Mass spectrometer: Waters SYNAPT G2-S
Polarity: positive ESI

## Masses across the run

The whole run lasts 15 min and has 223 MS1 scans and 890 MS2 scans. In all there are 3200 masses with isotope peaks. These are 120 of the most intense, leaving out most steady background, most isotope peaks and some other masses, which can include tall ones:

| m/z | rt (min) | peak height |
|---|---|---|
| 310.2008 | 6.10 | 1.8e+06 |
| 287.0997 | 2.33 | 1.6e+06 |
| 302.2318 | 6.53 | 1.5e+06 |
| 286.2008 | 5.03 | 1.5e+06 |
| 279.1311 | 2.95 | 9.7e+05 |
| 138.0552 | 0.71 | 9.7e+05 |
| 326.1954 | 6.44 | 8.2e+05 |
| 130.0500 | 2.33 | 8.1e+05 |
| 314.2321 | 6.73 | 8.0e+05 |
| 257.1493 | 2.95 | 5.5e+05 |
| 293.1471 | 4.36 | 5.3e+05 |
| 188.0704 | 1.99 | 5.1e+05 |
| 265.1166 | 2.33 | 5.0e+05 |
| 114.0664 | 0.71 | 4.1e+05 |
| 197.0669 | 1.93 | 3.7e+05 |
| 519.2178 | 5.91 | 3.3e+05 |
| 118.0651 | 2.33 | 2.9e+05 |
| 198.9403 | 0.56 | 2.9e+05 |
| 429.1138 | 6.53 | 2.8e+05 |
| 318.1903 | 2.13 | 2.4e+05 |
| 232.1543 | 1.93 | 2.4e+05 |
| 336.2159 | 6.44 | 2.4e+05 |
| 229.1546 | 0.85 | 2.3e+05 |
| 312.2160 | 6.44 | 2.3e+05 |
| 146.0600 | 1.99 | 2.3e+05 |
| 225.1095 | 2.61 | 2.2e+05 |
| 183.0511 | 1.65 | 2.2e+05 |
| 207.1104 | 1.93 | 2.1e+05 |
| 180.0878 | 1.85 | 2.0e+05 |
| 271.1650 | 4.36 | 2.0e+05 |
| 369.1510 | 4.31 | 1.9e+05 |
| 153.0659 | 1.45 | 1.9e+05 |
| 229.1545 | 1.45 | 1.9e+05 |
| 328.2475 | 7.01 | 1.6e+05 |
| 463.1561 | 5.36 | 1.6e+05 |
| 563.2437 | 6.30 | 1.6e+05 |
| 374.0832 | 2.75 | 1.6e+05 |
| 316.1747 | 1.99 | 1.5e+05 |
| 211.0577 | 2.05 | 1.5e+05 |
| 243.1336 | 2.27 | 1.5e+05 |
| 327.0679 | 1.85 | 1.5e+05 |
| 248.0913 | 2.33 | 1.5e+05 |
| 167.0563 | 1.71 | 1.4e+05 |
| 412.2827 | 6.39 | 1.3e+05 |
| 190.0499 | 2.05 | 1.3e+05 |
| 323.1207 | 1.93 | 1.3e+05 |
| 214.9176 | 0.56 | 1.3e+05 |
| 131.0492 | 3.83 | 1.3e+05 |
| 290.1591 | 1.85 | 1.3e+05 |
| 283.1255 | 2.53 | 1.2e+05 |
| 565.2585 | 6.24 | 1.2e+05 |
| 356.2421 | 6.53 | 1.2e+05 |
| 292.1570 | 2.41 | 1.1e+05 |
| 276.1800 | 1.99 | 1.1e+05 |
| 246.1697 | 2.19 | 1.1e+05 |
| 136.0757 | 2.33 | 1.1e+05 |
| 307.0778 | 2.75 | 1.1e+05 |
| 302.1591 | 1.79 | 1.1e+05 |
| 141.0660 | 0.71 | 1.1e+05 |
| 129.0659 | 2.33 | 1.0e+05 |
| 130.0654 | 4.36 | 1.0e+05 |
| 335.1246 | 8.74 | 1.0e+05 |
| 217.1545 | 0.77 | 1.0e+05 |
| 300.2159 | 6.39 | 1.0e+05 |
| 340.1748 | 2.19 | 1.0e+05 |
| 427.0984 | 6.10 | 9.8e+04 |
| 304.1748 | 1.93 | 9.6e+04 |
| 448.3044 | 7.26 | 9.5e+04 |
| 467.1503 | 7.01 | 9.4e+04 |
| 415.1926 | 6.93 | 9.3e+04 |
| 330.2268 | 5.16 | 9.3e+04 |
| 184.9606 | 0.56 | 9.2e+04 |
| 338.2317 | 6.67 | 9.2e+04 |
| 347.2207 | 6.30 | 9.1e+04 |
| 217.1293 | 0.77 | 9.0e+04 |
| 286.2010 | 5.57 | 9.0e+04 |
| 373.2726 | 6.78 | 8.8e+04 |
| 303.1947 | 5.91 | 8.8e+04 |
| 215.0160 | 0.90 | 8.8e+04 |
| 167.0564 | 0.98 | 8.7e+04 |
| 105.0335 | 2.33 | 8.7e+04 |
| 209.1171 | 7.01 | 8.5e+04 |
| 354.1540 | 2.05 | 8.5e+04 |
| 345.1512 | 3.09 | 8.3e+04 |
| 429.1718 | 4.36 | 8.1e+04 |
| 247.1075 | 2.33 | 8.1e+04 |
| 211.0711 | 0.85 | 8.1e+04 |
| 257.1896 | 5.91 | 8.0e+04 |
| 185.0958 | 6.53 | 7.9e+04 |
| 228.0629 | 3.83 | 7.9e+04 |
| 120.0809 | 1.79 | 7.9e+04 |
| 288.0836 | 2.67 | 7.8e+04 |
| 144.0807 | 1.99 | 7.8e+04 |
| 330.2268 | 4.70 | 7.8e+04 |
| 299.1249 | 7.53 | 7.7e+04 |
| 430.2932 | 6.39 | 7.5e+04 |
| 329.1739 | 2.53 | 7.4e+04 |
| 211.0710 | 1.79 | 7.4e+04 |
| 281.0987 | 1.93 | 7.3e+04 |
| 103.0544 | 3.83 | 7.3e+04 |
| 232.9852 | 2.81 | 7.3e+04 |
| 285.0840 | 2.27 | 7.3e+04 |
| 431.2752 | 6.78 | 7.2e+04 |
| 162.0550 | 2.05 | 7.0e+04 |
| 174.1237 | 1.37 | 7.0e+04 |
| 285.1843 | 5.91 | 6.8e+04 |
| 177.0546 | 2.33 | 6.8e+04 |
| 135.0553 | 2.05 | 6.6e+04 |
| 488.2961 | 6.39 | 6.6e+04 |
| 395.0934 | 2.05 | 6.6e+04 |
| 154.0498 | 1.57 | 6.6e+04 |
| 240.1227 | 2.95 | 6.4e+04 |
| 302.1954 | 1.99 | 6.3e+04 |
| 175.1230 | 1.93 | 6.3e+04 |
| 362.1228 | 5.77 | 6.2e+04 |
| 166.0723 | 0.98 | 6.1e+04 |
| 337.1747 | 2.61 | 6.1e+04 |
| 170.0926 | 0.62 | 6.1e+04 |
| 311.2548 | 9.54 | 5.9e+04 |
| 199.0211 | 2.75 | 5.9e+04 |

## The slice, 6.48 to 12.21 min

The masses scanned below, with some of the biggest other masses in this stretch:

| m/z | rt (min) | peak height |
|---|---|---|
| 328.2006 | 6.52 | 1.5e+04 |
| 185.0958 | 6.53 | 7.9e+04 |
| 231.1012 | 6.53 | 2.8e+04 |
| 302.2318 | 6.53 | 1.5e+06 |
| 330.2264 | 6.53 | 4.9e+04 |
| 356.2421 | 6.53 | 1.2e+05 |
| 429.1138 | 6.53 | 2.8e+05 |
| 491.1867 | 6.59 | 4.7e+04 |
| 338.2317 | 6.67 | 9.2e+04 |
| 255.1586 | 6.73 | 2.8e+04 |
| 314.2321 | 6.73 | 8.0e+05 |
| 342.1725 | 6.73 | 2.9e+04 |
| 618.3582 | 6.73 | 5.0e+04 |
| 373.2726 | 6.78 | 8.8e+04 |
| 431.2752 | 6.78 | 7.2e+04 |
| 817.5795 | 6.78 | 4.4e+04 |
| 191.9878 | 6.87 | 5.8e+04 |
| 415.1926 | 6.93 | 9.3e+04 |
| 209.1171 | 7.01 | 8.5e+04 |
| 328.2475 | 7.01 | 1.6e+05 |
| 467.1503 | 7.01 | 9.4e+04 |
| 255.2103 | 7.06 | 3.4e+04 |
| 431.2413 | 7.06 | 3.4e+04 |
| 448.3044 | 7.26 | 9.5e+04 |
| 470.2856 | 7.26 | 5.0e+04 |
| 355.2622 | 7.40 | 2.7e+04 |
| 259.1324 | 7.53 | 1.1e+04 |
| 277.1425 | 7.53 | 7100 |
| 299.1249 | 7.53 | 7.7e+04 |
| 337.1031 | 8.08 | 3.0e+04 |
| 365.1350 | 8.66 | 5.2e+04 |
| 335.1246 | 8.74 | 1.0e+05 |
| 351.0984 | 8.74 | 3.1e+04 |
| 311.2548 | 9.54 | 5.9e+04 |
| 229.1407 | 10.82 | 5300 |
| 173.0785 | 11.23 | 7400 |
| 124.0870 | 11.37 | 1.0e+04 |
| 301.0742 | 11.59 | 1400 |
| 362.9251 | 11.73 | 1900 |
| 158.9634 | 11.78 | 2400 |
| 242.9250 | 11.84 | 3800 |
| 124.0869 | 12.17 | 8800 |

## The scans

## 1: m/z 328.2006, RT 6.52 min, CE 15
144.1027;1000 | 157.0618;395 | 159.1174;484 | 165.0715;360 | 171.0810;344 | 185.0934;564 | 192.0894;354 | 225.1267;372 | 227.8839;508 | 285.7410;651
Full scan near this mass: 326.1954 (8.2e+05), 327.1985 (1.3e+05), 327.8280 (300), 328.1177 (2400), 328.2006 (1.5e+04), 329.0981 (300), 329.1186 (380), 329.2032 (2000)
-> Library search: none. No confident formula. Fragments with one fitting formula: 159.1174 C12H15+.

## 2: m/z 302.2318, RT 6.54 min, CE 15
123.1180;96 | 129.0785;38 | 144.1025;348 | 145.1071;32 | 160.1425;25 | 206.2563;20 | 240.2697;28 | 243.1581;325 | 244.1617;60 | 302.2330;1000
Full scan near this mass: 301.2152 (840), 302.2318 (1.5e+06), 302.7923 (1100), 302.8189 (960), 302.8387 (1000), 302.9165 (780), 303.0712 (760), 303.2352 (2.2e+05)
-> Probably CAR 9:0, C16H31NO4, as [M+H]+.
Peak assignments:
  123.1180 = C9H15+
  144.1025 = C7H14NO2+
  243.1581 = C13H23O4+ (loss of C3H9N)
  302.2330 = C16H32NO4+ precursor

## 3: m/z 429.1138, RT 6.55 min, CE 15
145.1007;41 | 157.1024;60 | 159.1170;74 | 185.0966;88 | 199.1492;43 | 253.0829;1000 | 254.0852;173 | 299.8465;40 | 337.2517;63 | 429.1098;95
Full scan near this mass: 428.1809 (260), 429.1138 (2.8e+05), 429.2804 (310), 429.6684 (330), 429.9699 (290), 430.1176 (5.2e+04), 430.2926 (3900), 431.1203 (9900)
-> Ion formula probably C20H22NaO9+. A better scan would help confirm this.
Peak assignments:
  145.1007 = C11H13+
  157.1024 = C12H13+
  159.1170 = C12H15+
  185.0966 = C13H13O+
  199.1492 = C15H19+
  253.0829 = C14H14NaO3+

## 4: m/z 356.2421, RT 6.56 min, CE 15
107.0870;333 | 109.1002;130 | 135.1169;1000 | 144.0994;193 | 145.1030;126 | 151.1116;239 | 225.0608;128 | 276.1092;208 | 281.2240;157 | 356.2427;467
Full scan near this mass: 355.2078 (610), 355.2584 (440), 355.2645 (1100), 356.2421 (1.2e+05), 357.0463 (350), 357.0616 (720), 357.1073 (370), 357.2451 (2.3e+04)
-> Ion formula probably C19H34NO5+. A better scan would help confirm this.
Peak assignments:
  107.0870 = C8H11+
  109.1002 = C8H13+
  135.1169 = C10H15+
  151.1116 = C10H15O+
  356.2427 = C19H34NO5+ precursor

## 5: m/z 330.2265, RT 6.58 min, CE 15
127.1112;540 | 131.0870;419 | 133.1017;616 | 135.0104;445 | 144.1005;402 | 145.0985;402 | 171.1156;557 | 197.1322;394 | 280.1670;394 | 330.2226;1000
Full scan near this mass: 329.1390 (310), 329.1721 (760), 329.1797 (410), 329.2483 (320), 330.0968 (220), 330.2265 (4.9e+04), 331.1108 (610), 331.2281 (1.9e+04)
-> Ion formula probably C17H32NO5+. Another ion of the same compound would help confirm this.

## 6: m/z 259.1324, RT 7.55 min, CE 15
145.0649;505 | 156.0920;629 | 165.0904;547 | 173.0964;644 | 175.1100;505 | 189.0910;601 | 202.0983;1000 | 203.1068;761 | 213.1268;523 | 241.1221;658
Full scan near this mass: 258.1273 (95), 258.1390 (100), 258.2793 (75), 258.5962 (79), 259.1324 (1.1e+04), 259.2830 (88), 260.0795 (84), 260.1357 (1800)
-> Composition C16H19O3+; not identified further.
Peak assignments:
  145.0649 = C10H9O+
  165.0904 = C10H13O2+ (loss of C6H6O)
  173.0964 = C12H13O+ (loss of C4H6O2)
  189.0910 = C12H13O2+ (loss of C4H6O)
  203.1068 = C13H15O2+ (loss of C3H4O)
  213.1268 = C15H17O+ (loss of CH2O2)
  241.1221 = C16H17O2+ (loss of H2O)

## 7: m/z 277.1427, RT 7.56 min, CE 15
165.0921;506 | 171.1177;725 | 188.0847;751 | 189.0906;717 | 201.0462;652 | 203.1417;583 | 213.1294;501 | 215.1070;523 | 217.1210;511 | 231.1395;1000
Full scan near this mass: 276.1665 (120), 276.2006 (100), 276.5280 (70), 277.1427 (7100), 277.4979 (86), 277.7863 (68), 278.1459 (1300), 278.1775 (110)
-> Composition C16H21O4+; not identified further.
Peak assignments:
  165.0921 = C10H13O2+
  171.1177 = C13H15+
  189.0906 = C12H13O2+ (loss of C4H8O2)
  203.1417 = C14H19O+ (loss of C2H2O3)
  213.1294 = C15H17O+ (loss of CH2O2 + H2O)
  215.1070 = C14H15O2+ (loss of C2H6O2)
  217.1210 = C14H17O2+ (loss of C2H4O2)
  231.1395 = C15H19O2+ (loss of CH2O2)

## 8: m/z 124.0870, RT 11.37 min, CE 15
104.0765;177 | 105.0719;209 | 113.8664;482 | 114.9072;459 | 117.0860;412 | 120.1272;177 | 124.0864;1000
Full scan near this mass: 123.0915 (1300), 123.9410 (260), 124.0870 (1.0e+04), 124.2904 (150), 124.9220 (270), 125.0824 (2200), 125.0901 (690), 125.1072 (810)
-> Ion formula probably C6H10N3+. A better scan would help confirm this. Much of the strong signal is not assigned to this ion.

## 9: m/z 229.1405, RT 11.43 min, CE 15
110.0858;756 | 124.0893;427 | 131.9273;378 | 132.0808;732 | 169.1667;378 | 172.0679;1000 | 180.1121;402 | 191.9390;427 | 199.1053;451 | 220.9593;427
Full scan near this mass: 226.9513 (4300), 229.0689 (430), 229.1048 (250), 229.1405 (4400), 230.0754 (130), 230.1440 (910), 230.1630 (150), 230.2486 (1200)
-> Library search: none. No confident formula. Fragments with one fitting formula: 132.0808 C9H10N+.

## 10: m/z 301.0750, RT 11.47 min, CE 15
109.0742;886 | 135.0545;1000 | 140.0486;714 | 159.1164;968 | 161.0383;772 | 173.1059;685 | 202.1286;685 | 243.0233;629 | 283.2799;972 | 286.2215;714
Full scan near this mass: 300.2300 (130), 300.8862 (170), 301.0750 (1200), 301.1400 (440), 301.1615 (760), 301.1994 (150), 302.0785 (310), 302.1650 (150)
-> Composition C18H15NaOP+; not identified further. Another ion of the same compound would help confirm this. Much of the strong signal is not assigned to this ion. The spectrum may be mixed.

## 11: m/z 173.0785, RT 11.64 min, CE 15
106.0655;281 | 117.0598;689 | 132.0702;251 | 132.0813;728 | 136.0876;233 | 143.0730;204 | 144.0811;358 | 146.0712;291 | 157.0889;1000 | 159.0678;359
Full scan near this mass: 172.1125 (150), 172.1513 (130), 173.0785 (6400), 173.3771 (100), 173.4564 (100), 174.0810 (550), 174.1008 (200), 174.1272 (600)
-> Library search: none. No confident formula. Fragments with one fitting formula: 106.0655 C7H8N+.

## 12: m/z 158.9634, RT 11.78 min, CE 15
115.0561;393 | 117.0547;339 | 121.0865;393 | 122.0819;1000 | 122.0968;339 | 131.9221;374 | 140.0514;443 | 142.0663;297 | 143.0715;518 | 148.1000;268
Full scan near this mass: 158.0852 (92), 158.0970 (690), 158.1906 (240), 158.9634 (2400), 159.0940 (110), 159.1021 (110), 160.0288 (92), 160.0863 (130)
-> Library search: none. No confident formula.

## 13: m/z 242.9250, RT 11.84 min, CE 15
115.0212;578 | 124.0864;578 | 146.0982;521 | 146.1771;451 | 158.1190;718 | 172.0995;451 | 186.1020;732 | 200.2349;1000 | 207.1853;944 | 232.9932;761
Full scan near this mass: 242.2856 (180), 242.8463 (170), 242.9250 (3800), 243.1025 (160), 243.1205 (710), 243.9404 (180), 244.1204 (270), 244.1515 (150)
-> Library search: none. No confident formula.

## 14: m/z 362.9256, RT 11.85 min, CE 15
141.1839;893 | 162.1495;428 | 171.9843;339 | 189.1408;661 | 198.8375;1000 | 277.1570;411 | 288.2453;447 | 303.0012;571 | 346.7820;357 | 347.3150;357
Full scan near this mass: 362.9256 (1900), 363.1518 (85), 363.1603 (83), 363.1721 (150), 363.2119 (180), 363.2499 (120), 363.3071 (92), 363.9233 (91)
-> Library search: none. No confident formula. Fragments with one fitting formula: 162.1495 C8H20NO2+.

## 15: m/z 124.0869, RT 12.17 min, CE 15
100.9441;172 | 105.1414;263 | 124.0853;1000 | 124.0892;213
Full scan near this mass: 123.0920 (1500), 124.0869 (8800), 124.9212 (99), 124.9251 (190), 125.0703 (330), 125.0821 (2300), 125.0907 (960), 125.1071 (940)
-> Ion formula probably C6H10N3+. A better scan would help confirm this.

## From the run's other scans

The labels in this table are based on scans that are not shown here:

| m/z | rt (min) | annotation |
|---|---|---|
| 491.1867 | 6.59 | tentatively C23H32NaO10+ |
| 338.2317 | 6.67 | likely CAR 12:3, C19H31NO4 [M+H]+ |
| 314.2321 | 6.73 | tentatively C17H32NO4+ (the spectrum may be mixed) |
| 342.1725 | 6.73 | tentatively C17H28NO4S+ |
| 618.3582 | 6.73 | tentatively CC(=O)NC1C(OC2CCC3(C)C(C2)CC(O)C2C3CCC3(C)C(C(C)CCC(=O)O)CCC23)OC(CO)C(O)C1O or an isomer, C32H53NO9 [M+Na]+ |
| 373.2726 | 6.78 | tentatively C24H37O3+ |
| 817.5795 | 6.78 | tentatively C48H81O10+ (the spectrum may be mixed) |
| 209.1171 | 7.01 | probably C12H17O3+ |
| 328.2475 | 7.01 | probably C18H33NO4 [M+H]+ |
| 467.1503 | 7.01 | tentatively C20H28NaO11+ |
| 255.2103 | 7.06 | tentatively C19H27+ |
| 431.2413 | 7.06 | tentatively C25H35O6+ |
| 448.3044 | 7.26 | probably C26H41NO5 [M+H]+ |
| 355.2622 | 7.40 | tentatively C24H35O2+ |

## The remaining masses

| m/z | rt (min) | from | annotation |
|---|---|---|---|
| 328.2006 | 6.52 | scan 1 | unassigned |
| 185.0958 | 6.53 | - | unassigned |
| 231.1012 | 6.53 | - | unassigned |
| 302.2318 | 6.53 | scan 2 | likely CAR 9:0, C16H31NO4 [M+H]+ |
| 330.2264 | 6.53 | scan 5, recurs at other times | tentatively C17H32NO5+ (perhaps background, or a peak's tail) |
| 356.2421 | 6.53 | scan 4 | tentatively C19H34NO5+ |
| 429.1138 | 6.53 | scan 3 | tentatively C20H22NaO9+ |
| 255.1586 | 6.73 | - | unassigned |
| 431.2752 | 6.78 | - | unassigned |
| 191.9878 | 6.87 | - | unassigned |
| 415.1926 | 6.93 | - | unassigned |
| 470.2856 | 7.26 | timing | probably [M+Na]+ of the molecule that gives 448.3044 (C26H41NO5) |
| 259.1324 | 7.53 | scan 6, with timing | probably [M+H-H2O]+ of the molecule that gives 277.1425 (C16H20O4) |
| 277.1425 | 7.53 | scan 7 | C16H21O4+, which with 299.1249 and 259.1324 fits [M+H]+ of C16H20O4 |
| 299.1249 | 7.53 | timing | probably [M+Na]+ of the molecule that gives 277.1425 (C16H20O4) |
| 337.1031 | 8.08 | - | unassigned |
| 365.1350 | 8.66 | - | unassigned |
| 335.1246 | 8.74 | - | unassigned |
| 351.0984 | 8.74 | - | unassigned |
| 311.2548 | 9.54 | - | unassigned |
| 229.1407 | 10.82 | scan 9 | unassigned |
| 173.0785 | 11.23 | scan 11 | unassigned |
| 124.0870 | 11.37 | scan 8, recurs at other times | tentatively C6H10N3+ (the spectrum may be mixed) (perhaps background, or a peak's tail) |
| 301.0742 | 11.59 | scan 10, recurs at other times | probably C18H15NaOP+ (the spectrum may be mixed) (perhaps background, or a peak's tail) |
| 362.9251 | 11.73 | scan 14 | unassigned |
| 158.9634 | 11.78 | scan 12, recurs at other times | unassigned (perhaps background, or a peak's tail) |
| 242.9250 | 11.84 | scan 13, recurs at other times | unassigned (perhaps background, or a peak's tail) |
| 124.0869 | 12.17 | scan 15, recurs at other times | tentatively C6H10N3+ (perhaps background, or a peak's tail) |

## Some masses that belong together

- At 7.26 min, 2 masses probably come from one molecule, C26H41NO5: 448.3044 [M+H]+ and 470.2856 [M+Na]+.
- At 7.53 min, 3 masses probably come from one molecule, C16H20O4: 277.1425 [M+H]+, 299.1249 [M+Na]+ and 259.1324 [M+H-H2O]+.